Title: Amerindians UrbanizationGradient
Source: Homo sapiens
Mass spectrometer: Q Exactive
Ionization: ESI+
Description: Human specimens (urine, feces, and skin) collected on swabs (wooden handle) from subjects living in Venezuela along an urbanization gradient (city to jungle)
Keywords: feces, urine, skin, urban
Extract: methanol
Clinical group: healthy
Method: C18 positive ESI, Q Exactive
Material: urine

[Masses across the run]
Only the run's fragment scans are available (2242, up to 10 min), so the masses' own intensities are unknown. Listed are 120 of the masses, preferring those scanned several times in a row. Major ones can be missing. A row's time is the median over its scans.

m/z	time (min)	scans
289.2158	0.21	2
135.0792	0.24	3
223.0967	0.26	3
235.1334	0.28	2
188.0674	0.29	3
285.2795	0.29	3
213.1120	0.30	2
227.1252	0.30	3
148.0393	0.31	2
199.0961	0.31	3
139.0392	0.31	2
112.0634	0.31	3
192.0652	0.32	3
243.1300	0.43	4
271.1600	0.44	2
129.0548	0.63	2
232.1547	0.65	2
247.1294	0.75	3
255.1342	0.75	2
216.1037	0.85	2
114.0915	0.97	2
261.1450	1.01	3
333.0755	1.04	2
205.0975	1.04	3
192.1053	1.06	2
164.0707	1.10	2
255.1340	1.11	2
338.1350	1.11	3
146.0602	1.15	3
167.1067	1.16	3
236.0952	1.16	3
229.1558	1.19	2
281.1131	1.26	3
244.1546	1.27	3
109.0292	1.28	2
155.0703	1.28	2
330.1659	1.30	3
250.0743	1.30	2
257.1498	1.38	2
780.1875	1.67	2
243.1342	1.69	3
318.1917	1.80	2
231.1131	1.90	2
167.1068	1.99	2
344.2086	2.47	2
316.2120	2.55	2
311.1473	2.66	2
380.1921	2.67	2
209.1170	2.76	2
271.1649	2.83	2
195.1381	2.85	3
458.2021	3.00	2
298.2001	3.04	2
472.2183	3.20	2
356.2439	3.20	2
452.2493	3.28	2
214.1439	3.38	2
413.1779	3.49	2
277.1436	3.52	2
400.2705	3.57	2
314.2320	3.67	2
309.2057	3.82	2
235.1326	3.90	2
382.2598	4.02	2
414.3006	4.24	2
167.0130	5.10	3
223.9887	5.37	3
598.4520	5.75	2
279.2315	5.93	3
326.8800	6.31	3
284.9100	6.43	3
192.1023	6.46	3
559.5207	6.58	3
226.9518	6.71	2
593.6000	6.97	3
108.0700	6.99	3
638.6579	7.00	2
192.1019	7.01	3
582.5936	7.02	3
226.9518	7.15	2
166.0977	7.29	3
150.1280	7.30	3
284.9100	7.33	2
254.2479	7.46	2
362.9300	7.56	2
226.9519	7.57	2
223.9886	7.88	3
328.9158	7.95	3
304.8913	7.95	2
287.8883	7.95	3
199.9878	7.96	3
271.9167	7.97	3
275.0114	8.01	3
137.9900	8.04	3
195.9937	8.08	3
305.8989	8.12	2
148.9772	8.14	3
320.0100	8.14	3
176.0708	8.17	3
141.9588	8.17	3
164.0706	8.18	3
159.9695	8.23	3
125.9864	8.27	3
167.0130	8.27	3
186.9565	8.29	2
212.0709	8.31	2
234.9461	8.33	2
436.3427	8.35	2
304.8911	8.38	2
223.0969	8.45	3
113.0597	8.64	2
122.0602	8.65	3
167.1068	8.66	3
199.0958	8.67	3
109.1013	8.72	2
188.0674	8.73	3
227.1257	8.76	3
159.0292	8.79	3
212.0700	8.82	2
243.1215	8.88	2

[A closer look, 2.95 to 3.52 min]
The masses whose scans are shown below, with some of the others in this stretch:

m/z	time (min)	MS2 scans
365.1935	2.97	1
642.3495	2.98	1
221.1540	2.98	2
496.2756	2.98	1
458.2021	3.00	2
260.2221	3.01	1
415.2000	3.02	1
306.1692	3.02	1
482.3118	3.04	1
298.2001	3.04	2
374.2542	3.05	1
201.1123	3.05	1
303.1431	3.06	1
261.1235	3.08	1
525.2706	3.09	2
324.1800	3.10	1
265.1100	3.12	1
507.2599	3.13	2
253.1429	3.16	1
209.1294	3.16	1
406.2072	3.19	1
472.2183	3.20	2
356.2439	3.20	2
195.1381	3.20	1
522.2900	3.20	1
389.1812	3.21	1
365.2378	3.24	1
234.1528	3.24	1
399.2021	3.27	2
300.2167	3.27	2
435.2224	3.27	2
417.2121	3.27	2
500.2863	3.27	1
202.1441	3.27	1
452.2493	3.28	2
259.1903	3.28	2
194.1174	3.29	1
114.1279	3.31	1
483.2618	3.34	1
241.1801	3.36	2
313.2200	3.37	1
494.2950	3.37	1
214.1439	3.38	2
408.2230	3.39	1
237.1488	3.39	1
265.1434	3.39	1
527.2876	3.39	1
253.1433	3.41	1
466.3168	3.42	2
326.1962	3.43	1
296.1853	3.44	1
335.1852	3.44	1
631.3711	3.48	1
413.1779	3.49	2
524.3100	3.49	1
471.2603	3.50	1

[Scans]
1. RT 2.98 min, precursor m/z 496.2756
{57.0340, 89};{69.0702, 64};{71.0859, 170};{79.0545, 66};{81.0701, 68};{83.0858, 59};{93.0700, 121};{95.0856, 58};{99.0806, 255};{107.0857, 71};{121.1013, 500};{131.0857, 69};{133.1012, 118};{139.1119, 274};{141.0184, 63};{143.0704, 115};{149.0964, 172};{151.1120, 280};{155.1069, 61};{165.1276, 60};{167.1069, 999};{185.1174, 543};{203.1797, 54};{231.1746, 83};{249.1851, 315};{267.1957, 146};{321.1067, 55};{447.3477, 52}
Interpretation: Likely formula C22H38O11 ([M+NH4]+, ion C22H42NO11+). (p = 0.98).
Annotated peaks: 267.1957 = C16H27O3+; 249.1851 = C16H25O2+; 231.1746 = C16H23O+; 203.1797 = C15H23+; 185.1174 = C10H17O3+; 167.1069 = C10H15O2+; 165.1276 = C11H17O+; 155.1069 = C9H15O2+; 151.1120 = C10H15O+; 149.0964 = C10H13O+; 143.0704 = C7H11O3+; 141.0184 = C6H5O4+; 139.1119 = C9H15O+; 133.1012 = C10H13+; 131.0857 = C10H11+; 121.1013 = C9H13+; 107.0857 = C8H11+; 99.0806 = C6H11O+; 95.0856 = C7H11+; 93.0700 = C7H9+; 83.0858 = C6H11+; 81.0701 = C6H9+; 79.0545 = C6H7+; 71.0859 = C5H11+; 69.0702 = C5H9+; 57.0340 = C3H5O+

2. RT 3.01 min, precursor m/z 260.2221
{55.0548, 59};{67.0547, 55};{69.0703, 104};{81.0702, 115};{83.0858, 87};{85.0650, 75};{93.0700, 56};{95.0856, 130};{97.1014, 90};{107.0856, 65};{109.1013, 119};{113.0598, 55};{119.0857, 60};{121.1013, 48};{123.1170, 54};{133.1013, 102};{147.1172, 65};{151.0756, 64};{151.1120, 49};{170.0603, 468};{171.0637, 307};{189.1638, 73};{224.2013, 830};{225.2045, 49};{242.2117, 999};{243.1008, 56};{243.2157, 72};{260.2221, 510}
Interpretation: Likely formula C14H29NO3 ([M+H]+, ion C14H30NO3+). (p = 0.85).
Annotated peaks: 260.2221 = C14H30NO3+ (precursor); 242.2117 = C14H28NO2+ (loss of H2O); 224.2013 = C14H26NO+ (loss of 2 H2O); 189.1638 = C14H21+; 147.1172 = C11H15+; 133.1013 = C10H13+; 123.1170 = C9H15+; 121.1013 = C9H13+; 119.0857 = C9H11+; 113.0598 = C6H9O2+; 109.1013 = C8H13+; 107.0856 = C8H11+; 97.1014 = C7H13+; 95.0856 = C7H11+; 93.0700 = C7H9+; 85.0650 = C5H9O+; 83.0858 = C6H11+; 81.0702 = C6H9+; 69.0703 = C5H9+; 67.0547 = C5H7+; 55.0548 = C4H7+

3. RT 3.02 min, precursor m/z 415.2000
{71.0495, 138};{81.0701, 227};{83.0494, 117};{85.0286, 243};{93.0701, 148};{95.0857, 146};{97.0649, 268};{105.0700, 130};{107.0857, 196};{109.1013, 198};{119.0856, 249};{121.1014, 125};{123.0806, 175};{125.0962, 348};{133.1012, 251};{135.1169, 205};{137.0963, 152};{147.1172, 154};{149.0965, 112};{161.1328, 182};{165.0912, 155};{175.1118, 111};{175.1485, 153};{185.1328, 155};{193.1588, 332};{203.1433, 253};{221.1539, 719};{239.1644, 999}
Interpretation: Ion formula C20H31O9+; adduct and structure open. (p = 1.00).
Annotated peaks: 239.1644 = C14H23O3+; 221.1539 = C14H21O2+; 203.1433 = C14H19O+; 193.1588 = C13H21O+; 185.1328 = C14H17+; 175.1485 = C13H19+; 175.1118 = C12H15O+; 165.0912 = C10H13O2+; 161.1328 = C12H17+; 149.0965 = C10H13O+; 147.1172 = C11H15+; 137.0963 = C9H13O+; 135.1169 = C10H15+; 133.1012 = C10H13+; 125.0962 = C8H13O+; 123.0806 = C8H11O+; 121.1014 = C9H13+; 119.0856 = C9H11+; 109.1013 = C8H13+; 107.0857 = C8H11+; 105.0700 = C8H9+; 97.0649 = C6H9O+; 95.0857 = C7H11+; 93.0701 = C7H9+; 85.0286 = C4H5O2+; 83.0494 = C5H7O+; 81.0701 = C6H9+; 71.0495 = C4H7O+

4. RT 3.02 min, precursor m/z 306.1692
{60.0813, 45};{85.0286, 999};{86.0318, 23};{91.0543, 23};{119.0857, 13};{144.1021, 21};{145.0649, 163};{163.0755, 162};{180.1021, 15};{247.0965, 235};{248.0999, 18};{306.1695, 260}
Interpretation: Ion formula C17H24NO4+; adduct and structure open. (p = 1.00).
Annotated peaks: 306.1695 = C17H24NO4+ (precursor); 247.0965 = C14H15O4+ (loss of C3H9N); 163.0755 = C10H11O2+; 145.0649 = C10H9O+; 85.0286 = C4H5O2+; 60.0813 = C3H10N+

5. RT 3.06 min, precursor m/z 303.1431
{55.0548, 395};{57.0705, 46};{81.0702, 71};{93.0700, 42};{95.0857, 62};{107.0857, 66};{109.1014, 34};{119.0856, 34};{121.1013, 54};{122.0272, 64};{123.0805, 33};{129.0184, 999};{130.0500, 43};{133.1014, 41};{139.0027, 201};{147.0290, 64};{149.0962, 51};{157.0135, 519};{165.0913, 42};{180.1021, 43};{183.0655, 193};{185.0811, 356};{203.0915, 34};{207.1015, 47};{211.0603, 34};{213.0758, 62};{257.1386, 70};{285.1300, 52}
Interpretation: Likely formula C14H22O7 ([M+H]+, ion C14H23O7+). (p = 0.81). Class: Carboxylic acids and derivatives.
Annotated peaks: 257.1386 = C13H21O5+ (loss of CH2O2); 213.0758 = C10H13O5+ (loss of C4H10O2); 207.1015 = C12H15O3+; 185.0811 = C9H13O4+; 183.0655 = C9H11O4+; 165.0913 = C10H13O2+; 157.0135 = C6H5O5+; 149.0962 = C10H13O+; 147.0290 = C5H7O5+; 133.1014 = C10H13+; 129.0184 = C5H5O4+; 121.1013 = C9H13+; 107.0857 = C8H11+; 95.0857 = C7H11+; 93.0700 = C7H9+; 81.0702 = C6H9+; 57.0705 = C4H9+; 55.0548 = C4H7+

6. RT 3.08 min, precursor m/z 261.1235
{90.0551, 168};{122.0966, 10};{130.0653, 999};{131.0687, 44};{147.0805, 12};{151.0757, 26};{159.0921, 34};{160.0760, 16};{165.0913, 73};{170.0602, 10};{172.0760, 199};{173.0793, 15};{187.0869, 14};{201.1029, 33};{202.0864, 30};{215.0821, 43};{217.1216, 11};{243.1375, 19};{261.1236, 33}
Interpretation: Ion formula C14H17N2O3+; adduct and structure open. (p = 1.00).
Annotated peaks: 261.1236 = C14H17N2O3+ (precursor); 215.0821 = C12H11N2O2+ (loss of C2H6O); 172.0760 = C11H10NO+ (loss of C3H7NO2); 165.0913 = C10H13O2+ (loss of C4H4N2O); 130.0653 = C9H8N+; 90.0551 = C3H8NO2+

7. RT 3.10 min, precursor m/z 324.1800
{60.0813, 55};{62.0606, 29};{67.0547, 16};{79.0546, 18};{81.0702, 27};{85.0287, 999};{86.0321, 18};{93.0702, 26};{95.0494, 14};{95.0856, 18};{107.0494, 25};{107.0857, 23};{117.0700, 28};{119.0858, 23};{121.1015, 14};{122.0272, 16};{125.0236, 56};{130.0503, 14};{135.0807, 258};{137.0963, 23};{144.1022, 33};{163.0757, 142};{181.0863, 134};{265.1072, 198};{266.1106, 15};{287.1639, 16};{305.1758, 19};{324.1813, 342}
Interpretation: Ion formula C17H26NO5+; adduct and structure open. (p = 0.94). Class: Fatty Acyls.
Annotated peaks: 324.1813 = C17H26NO5+ (precursor); 265.1072 = C14H17O5+ (loss of C3H9N); 181.0863 = C10H13O3+; 163.0757 = C10H11O2+; 135.0807 = C9H11O+; 125.0236 = C6H5O3+; 85.0287 = C4H5O2+; 60.0813 = C3H10N+

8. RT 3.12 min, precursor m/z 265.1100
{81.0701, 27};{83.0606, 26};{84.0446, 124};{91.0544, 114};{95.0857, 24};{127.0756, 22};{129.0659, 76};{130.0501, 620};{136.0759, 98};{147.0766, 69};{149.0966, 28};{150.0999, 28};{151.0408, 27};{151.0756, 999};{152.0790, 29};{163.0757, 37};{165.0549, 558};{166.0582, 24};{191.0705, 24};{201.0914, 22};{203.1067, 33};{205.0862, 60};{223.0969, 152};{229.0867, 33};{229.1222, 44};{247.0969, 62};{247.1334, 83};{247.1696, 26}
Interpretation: Ion formula C11H21O5S+; adduct and structure open. This ion alone may not settle the call. (p = 0.95).
Annotated peaks: 165.0549 = C9H9O3+; 151.0756 = C9H11O2+; 91.0544 = C7H7+

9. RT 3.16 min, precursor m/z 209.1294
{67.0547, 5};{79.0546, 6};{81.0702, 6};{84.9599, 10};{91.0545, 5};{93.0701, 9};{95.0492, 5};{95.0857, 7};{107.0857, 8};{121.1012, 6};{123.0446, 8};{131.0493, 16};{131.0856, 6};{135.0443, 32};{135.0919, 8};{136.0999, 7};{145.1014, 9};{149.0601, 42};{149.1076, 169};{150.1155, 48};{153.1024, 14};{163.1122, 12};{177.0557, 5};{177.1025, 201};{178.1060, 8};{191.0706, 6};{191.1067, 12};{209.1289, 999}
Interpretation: Ion formula C11H17N2O2+; adduct and structure open. (p = 0.97).
Annotated peaks: 209.1289 = C11H17N2O2+ (precursor); 177.1025 = C10H13N2O+ (loss of CH4O); 153.1024 = C8H13N2O+ (loss of C3H4O); 150.1155 = C9H14N2+•; 149.1076 = C9H13N2+ (loss of C2H4O2); 149.0601 = C9H9O2+ (loss of C2H8N2); 135.0919 = C8H11N2+ (loss of C3H6O2); 135.0443 = C8H7O2+ (loss of C3H10N2); 131.0493 = C9H7O+; 107.0857 = C8H11+; 93.0701 = C7H9+

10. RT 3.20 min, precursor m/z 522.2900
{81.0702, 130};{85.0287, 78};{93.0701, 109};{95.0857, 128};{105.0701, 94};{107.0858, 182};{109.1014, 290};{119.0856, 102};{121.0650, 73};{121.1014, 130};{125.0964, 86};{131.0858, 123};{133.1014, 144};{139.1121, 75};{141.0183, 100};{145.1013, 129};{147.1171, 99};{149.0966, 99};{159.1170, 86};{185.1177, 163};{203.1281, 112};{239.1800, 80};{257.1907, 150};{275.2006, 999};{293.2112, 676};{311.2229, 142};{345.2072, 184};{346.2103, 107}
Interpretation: Likely formula C24H40O11 ([M+NH4]+, ion C24H44NO11+). (p = 0.97). Class: Fatty Acyls.
Annotated peaks: 345.2072 = C21H29O4+; 311.2229 = C18H31O4+; 293.2112 = C18H29O3+; 275.2006 = C18H27O2+; 257.1907 = C18H25O+; 239.1800 = C18H23+; 203.1281 = C10H19O4+; 185.1177 = C10H17O3+; 159.1170 = C12H15+; 149.0966 = C10H13O+; 147.1171 = C11H15+; 145.1013 = C11H13+; 141.0183 = C6H5O4+; 139.1121 = C9H15O+; 133.1014 = C10H13+; 131.0858 = C10H11+; 125.0964 = C8H13O+; 121.1014 = C9H13+; 121.0650 = C8H9O+; 119.0856 = C9H11+; 109.1014 = C8H13+; 107.0858 = C8H11+; 105.0701 = C8H9+; 95.0857 = C7H11+; 93.0701 = C7H9+; 85.0287 = C4H5O2+; 81.0702 = C6H9+

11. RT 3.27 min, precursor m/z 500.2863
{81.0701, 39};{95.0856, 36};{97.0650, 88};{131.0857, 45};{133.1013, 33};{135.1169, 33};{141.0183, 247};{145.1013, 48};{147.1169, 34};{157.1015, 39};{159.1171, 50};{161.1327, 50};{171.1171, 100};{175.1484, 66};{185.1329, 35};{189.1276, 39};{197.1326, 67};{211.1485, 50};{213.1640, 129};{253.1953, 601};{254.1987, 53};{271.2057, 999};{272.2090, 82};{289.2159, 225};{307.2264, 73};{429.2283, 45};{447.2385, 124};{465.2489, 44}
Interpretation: [M+NH4]+ of C25H38O9; a weak lead is 11-beta-hydroxyandrosterone-3-glucuronide, CC12CC(O)C3C(CCC4CC(OC5OC(C(=O)O)C(O)C(O)C5O)CCC43C)C1CCC2=O or something close to it. (p = 0.51). Class: Steroids and steroid derivatives.
Ranked candidates for C25H38O9 [M+NH4]+: 11-beta-hydroxyandrosterone-3-glucuronide, CC12CC(O)C3C(CCC4CC(OC5OC(C(=O)O)C(O)C(O)C5O)CCC43C)C1CCC2=O 0.41; CC12CCC3C(CCC4CC(OC5OC(C(=O)O)C(O)C(O)C5O)CC(O)C43C)C1CCC2=O 0.07; other 0.52
Annotated peaks: 465.2489 = C25H37O8+ (loss of H2O + NH3); 447.2385 = C25H35O7+ (loss of 2 H2O + NH3); 429.2283 = C25H33O6+; 307.2264 = C19H31O3+; 289.2159 = C19H29O2+; 271.2057 = C19H27O+; 253.1953 = C19H25+; 213.1640 = C16H21+; 211.1485 = C16H19+; 197.1326 = C15H17+; 175.1484 = C13H19+; 171.1171 = C13H15+; 161.1327 = C12H17+; 159.1171 = C12H15+; 145.1013 = C11H13+; 141.0183 = C6H5O4+; 131.0857 = C10H11+; 97.0650 = C6H9O+

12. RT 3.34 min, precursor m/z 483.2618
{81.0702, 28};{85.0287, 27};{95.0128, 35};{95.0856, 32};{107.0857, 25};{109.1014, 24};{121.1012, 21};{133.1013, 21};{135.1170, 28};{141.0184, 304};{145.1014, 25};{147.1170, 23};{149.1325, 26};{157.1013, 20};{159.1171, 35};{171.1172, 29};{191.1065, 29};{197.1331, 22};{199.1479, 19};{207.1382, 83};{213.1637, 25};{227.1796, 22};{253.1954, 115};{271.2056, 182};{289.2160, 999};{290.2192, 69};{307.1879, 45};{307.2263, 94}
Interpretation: Elutes with scan 11, and the two masses fit one molecule, C25H38O9, as [M+NH4]+ there and [M+H]+ here. So this ion is probably C25H39O9+.
Ranked candidates for C25H38O9 [M+H]+: 11-beta-hydroxyandrosterone-3-glucuronide, CC12CC(O)C3C(CCC4CC(OC5OC(C(=O)O)C(O)C(O)C5O)CCC43C)C1CCC2=O 0.40; other 0.60
Annotated peaks: 307.2263 = C19H31O3+; 289.2160 = C19H29O2+; 271.2056 = C19H27O+; 253.1954 = C19H25+; 207.1382 = C13H19O2+; 141.0184 = C6H5O4+

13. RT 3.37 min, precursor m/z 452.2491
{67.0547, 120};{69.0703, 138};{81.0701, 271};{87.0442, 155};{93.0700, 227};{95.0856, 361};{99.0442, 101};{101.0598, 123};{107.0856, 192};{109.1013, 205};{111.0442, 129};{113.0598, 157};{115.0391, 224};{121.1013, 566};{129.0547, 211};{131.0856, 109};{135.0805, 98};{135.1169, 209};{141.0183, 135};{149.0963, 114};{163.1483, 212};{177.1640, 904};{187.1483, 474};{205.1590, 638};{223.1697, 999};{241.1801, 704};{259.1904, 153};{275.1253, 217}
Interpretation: Likely formula C20H34O10 ([M+NH4]+, ion C20H38NO10+). (p = 0.94).
Annotated peaks: 259.1904 = C14H27O4+; 241.1801 = C14H25O3+; 223.1697 = C14H23O2+; 205.1590 = C14H21O+; 187.1483 = C14H19+; 177.1640 = C13H21+; 163.1483 = C12H19+; 149.0963 = C10H13O+; 141.0183 = C6H5O4+; 135.1169 = C10H15+; 135.0805 = C9H11O+; 131.0856 = C10H11+; 129.0547 = C6H9O3+; 121.1013 = C9H13+; 115.0391 = C5H7O3+; 113.0598 = C6H9O2+; 111.0442 = C6H7O2+; 109.1013 = C8H13+; 107.0856 = C8H11+; 101.0598 = C5H9O2+; 99.0442 = C5H7O2+; 95.0856 = C7H11+; 93.0700 = C7H9+; 87.0442 = C4H7O2+; 81.0701 = C6H9+; 69.0703 = C5H9+; 67.0547 = C5H7+

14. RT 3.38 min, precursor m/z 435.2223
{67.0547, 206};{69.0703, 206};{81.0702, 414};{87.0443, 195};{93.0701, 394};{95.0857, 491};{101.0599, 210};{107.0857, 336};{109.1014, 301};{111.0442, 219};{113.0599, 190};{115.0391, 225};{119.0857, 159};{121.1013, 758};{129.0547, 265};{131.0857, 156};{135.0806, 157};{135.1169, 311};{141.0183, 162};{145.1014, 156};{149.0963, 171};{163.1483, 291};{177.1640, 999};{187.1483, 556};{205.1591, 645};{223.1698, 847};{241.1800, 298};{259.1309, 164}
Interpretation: Comes out with scan 13, and the two masses fit one molecule, C20H34O10, as [M+NH4]+ there and [M+H]+ here. So this ion is probably C20H35O10+.
Annotated peaks: 241.1800 = C14H25O3+; 223.1698 = C14H23O2+; 205.1591 = C14H21O+; 187.1483 = C14H19+; 177.1640 = C13H21+; 163.1483 = C12H19+; 149.0963 = C10H13O+; 145.1014 = C11H13+; 141.0183 = C6H5O4+; 135.1169 = C10H15+; 135.0806 = C9H11O+; 131.0857 = C10H11+; 129.0547 = C6H9O3+; 121.1013 = C9H13+; 119.0857 = C9H11+; 115.0391 = C5H7O3+; 113.0599 = C6H9O2+; 111.0442 = C6H7O2+; 109.1014 = C8H13+; 107.0857 = C8H11+; 101.0599 = C5H9O2+; 95.0857 = C7H11+; 93.0701 = C7H9+; 87.0443 = C4H7O2+; 81.0702 = C6H9+; 69.0703 = C5H9+; 67.0547 = C5H7+

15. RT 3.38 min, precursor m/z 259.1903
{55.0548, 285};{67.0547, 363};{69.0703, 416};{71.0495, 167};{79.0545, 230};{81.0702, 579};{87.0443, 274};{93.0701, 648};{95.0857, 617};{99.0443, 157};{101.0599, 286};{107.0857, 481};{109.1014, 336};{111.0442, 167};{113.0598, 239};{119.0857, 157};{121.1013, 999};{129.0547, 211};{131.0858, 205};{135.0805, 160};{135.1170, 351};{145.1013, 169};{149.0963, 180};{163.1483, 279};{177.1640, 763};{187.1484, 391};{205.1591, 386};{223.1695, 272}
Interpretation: Ion formula C14H27O4+; adduct and structure open. (p = 1.00).
Annotated peaks: 223.1695 = C14H23O2+ (loss of 2 H2O); 205.1591 = C14H21O+ (loss of 3 H2O); 187.1484 = C14H19+; 177.1640 = C13H21+; 163.1483 = C12H19+; 145.1013 = C11H13+; 135.1170 = C10H15+; 135.0805 = C9H11O+; 131.0858 = C10H11+; 129.0547 = C6H9O3+; 121.1013 = C9H13+; 119.0857 = C9H11+; 113.0598 = C6H9O2+; 111.0442 = C6H7O2+; 109.1014 = C8H13+; 107.0857 = C8H11+; 101.0599 = C5H9O2+; 99.0443 = C5H7O2+; 95.0857 = C7H11+; 93.0701 = C7H9+; 87.0443 = C4H7O2+; 81.0702 = C6H9+; 79.0545 = C6H7+; 71.0495 = C4H7O+; 69.0703 = C5H9+; 67.0547 = C5H7+; 55.0548 = C4H7+

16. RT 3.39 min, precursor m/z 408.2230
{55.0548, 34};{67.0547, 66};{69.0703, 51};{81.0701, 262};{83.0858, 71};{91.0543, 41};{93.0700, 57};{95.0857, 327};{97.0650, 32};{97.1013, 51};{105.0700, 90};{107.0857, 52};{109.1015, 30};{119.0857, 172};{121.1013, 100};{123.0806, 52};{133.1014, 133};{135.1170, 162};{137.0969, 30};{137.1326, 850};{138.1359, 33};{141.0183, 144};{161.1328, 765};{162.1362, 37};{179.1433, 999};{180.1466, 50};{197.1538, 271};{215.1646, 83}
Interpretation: Likely formula C18H30O9 ([M+NH4]+, ion C18H34NO9+). (p = 0.97).
Annotated peaks: 215.1646 = C12H23O3+; 197.1538 = C12H21O2+; 179.1433 = C12H19O+; 161.1328 = C12H17+; 141.0183 = C6H5O4+; 137.1326 = C10H17+; 135.1170 = C10H15+; 133.1014 = C10H13+; 123.0806 = C8H11O+; 121.1013 = C9H13+; 119.0857 = C9H11+; 107.0857 = C8H11+; 105.0700 = C8H9+; 97.1013 = C7H13+; 95.0857 = C7H11+; 93.0700 = C7H9+; 91.0543 = C7H7+; 83.0858 = C6H11+; 81.0701 = C6H9+; 69.0703 = C5H9+; 67.0547 = C5H7+

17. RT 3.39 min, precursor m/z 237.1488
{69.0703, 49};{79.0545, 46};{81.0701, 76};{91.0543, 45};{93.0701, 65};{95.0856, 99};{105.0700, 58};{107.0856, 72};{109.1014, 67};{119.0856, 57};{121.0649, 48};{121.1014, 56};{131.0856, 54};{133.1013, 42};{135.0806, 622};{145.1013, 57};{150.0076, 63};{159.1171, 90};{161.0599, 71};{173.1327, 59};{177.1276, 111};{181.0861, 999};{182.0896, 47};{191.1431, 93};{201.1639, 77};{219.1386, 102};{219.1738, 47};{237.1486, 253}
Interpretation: Ion formula C14H21O3+; adduct and structure open. (p = 0.99).
Annotated peaks: 237.1486 = C14H21O3+ (precursor); 219.1386 = C14H19O2+ (loss of H2O); 191.1431 = C13H19O+ (loss of CH2O2); 181.0861 = C10H13O3+ (loss of C4H8); 177.1276 = C12H17O+ (loss of C2H4O2); 173.1327 = C13H17+ (loss of CH2O2 + H2O); 159.1171 = C12H15+ (loss of C2H6O3); 145.1013 = C11H13+ (loss of C3H8O3); 135.0806 = C9H11O+; 133.1013 = C10H13+; 131.0856 = C10H11+; 121.1014 = C9H13+; 121.0649 = C8H9O+; 119.0856 = C9H11+; 109.1014 = C8H13+; 107.0856 = C8H11+; 105.0700 = C8H9+; 95.0856 = C7H11+; 93.0701 = C7H9+; 91.0543 = C7H7+; 81.0701 = C6H9+; 79.0545 = C6H7+; 69.0703 = C5H9+

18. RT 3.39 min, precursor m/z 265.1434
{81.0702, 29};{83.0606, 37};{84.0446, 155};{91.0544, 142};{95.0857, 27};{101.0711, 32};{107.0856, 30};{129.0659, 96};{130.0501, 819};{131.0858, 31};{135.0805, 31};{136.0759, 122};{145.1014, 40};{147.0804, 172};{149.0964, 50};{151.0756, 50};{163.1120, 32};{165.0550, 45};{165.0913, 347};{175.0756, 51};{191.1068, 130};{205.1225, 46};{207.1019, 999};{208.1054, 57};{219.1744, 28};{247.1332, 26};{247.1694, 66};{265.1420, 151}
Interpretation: Ion formula C15H21O4+; adduct and structure open. (p = 0.99).
Annotated peaks: 265.1420 = C15H21O4+ (precursor); 207.1019 = C12H15O3+ (loss of C3H6O); 205.1225 = C13H17O2+ (loss of C2H4O2); 191.1068 = C12H15O2+ (loss of C3H6O2); 175.0756 = C11H11O2+ (loss of C4H10O2); 165.0913 = C10H13O2+; 165.0550 = C9H9O3+; 151.0756 = C9H11O2+; 149.0964 = C10H13O+; 147.0804 = C10H11O+; 91.0544 = C7H7+

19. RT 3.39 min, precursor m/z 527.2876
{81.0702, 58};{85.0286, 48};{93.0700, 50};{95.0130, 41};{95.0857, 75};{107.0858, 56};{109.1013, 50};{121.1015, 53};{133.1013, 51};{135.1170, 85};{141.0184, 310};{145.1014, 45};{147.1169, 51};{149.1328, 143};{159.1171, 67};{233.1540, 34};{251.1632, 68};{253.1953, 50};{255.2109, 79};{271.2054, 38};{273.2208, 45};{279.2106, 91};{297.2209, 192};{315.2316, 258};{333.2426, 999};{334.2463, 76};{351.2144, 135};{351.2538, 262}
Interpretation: Likely formula C27H42O10 ([M+H]+, ion C27H43O10+). (p = 0.95). Class: Steroids and steroid derivatives.
Ranked candidates for C27H42O10 [M+H]+: CC12CC(=O)C3C(CCC4CC(OC5OC(C(=O)O)C(O)C(O)C5O)CCC43C)C1CCC2C(O)CO 0.08; CC12CCC(O)CC1CCC1C2CCC2(C)C1CCC2(O)C(=O)COC1OC(C(=O)O)C(O)C(O)C1O 0.04; other 0.88
Annotated peaks: 351.2538 = C21H35O4+; 333.2426 = C21H33O3+; 315.2316 = C21H31O2+; 297.2209 = C21H29O+; 279.2106 = C21H27+; 273.2208 = C19H29O+; 255.2109 = C19H27+; 253.1953 = C19H25+; 251.1632 = C15H23O3+; 159.1171 = C12H15+; 149.1328 = C11H17+; 147.1169 = C11H15+; 145.1014 = C11H13+; 141.0184 = C6H5O4+; 135.1170 = C10H15+; 133.1013 = C10H13+; 121.1015 = C9H13+; 109.1013 = C8H13+; 107.0858 = C8H11+; 95.0857 = C7H11+; 95.0130 = C5H3O2+; 93.0700 = C7H9+; 85.0286 = C4H5O2+; 81.0702 = C6H9+

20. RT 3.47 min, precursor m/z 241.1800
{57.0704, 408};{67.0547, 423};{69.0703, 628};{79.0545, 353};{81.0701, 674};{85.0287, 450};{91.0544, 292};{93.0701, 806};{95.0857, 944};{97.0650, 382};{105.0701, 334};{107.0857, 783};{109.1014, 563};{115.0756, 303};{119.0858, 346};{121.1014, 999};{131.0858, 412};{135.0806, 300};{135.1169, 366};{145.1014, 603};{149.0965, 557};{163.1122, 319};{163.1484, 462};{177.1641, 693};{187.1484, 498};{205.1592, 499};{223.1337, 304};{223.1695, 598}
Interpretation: Likely formula C14H24O3 ([M+H]+, ion C14H25O3+). (p = 0.92).
Annotated peaks: 223.1695 = C14H23O2+ (loss of H2O); 205.1592 = C14H21O+ (loss of 2 H2O); 187.1484 = C14H19+ (loss of 3 H2O); 177.1641 = C13H21+ (loss of CH2O2 + H2O); 163.1484 = C12H19+ (loss of C2H6O3); 163.1122 = C11H15O+; 145.1014 = C11H13+; 135.1169 = C10H15+; 131.0858 = C10H11+; 121.1014 = C9H13+; 119.0858 = C9H11+; 115.0756 = C6H11O2+; 109.1014 = C8H13+; 107.0857 = C8H11+; 105.0701 = C8H9+; 97.0650 = C6H9O+; 95.0857 = C7H11+; 93.0701 = C7H9+; 91.0544 = C7H7+; 85.0287 = C4H5O2+; 81.0701 = C6H9+; 79.0545 = C6H7+; 69.0703 = C5H9+; 67.0547 = C5H7+; 57.0704 = C4H9+

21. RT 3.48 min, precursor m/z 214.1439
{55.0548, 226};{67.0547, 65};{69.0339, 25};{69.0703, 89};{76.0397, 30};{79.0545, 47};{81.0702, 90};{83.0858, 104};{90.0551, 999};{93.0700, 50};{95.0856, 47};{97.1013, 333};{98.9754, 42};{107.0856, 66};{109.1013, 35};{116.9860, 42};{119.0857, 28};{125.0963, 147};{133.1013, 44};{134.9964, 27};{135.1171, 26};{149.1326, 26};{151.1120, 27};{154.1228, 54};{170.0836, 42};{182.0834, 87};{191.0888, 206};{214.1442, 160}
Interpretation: Ion formula C11H20NO3+; adduct and structure open. (p = 1.00). Class: Carboxylic acids and derivatives.
Annotated peaks: 214.1442 = C11H20NO3+ (precursor); 154.1228 = C9H16NO+ (loss of C2H4O2); 133.1013 = C10H13+; 125.0963 = C8H13O+ (loss of C3H7NO2); 107.0856 = C8H11+; 97.1013 = C7H13+; 95.0856 = C7H11+; 93.0700 = C7H9+; 90.0551 = C3H8NO2+; 83.0858 = C6H11+; 81.0702 = C6H9+; 79.0545 = C6H7+; 69.0703 = C5H9+; 67.0547 = C5H7+; 55.0548 = C4H7+

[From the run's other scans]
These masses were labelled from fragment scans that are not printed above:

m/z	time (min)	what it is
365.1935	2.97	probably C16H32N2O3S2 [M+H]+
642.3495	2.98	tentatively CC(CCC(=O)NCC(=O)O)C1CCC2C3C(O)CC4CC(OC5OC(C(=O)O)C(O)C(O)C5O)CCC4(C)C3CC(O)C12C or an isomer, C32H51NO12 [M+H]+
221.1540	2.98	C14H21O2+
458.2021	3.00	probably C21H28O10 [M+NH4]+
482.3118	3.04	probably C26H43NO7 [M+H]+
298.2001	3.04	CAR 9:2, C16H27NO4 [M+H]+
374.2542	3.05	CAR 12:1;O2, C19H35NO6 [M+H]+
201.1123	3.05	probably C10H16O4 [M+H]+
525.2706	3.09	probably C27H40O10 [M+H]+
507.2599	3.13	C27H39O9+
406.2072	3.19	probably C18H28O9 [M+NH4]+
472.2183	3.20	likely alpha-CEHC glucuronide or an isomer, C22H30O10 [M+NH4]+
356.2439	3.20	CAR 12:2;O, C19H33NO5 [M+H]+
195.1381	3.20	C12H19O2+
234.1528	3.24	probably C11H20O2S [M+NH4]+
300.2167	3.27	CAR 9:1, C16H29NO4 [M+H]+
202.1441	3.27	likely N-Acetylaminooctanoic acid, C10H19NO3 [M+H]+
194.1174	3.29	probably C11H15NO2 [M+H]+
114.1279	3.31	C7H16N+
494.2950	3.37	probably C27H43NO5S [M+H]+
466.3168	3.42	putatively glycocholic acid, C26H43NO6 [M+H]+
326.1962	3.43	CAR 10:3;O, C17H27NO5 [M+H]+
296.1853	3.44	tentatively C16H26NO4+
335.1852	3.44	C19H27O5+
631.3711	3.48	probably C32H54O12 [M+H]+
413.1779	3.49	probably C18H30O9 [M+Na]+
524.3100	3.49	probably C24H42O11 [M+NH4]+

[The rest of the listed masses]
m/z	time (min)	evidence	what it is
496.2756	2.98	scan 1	probably C22H38O11 [M+NH4]+
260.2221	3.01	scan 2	probably C14H29NO3 [M+H]+
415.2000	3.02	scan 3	C20H31O9+
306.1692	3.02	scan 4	C17H24NO4+
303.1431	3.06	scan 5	probably C14H22O7 [M+H]+
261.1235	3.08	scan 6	C14H17N2O3+
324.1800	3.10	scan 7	C17H26NO5+
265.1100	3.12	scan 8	probably C11H21O5S+
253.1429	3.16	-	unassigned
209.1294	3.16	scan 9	C11H17N2O2+
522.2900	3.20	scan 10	probably C24H40O11 [M+NH4]+
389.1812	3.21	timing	probably [M+H]+ of the molecule that gives 406.2072 (C18H28O9)
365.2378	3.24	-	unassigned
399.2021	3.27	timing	probably [M+H-2H2O]+ of the molecule that gives 452.2493 (C20H34O10)
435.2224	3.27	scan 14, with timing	probably [M+H]+ of the molecule that gives 452.2493 (C20H34O10)
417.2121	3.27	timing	probably [M+H-H2O]+ of the molecule that gives 452.2493 (C20H34O10)
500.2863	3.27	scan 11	tentatively 11-beta-hydroxyandrosterone-3-glucuronide or an isomer, C25H38O9 [M+NH4]+
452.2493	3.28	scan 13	probably C20H34O10 [M+NH4]+
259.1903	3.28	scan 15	C14H27O4+
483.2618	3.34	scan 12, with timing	probably [M+H]+ of the molecule that gives 500.2863 (tentatively 11-beta-hydroxyandrosterone-3-glucuronide or an isomer)
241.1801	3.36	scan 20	probably C14H24O3 [M+H]+
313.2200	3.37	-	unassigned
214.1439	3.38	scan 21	C11H20NO3+
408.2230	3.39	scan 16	probably C18H30O9 [M+NH4]+
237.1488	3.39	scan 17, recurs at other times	C14H21O3+ (perhaps background, or a peak's tail)
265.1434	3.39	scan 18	C15H21O4+
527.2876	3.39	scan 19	probably C27H42O10 [M+H]+
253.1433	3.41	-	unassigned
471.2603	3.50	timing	probably [M+H-2H2O]+ of the molecule that gives 524.3100 (C24H42O11)

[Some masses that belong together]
- At 3.19 min, 2 masses probably come from one molecule, C18H28O9: 406.2072 [M+NH4]+ and 389.1812 [M+H]+.
- At 3.27 min, 2 masses probably come from one molecule, tentatively 11-beta-hydroxyandrosterone-3-glucuronide or an isomer (C25H38O9): 500.2863 [M+NH4]+ and 483.2618 [M+H]+.
- At 3.28 min, 4 masses probably come from one molecule, C20H34O10: 452.2493 [M+NH4]+, 435.2224 [M+H]+, 417.2121 [M+H-H2O]+ and 399.2021 [M+H-2H2O]+.
- At 3.49 min, 2 masses probably come from one molecule, C24H42O11: 524.3100 [M+NH4]+ and 471.2603 [M+H-2H2O]+.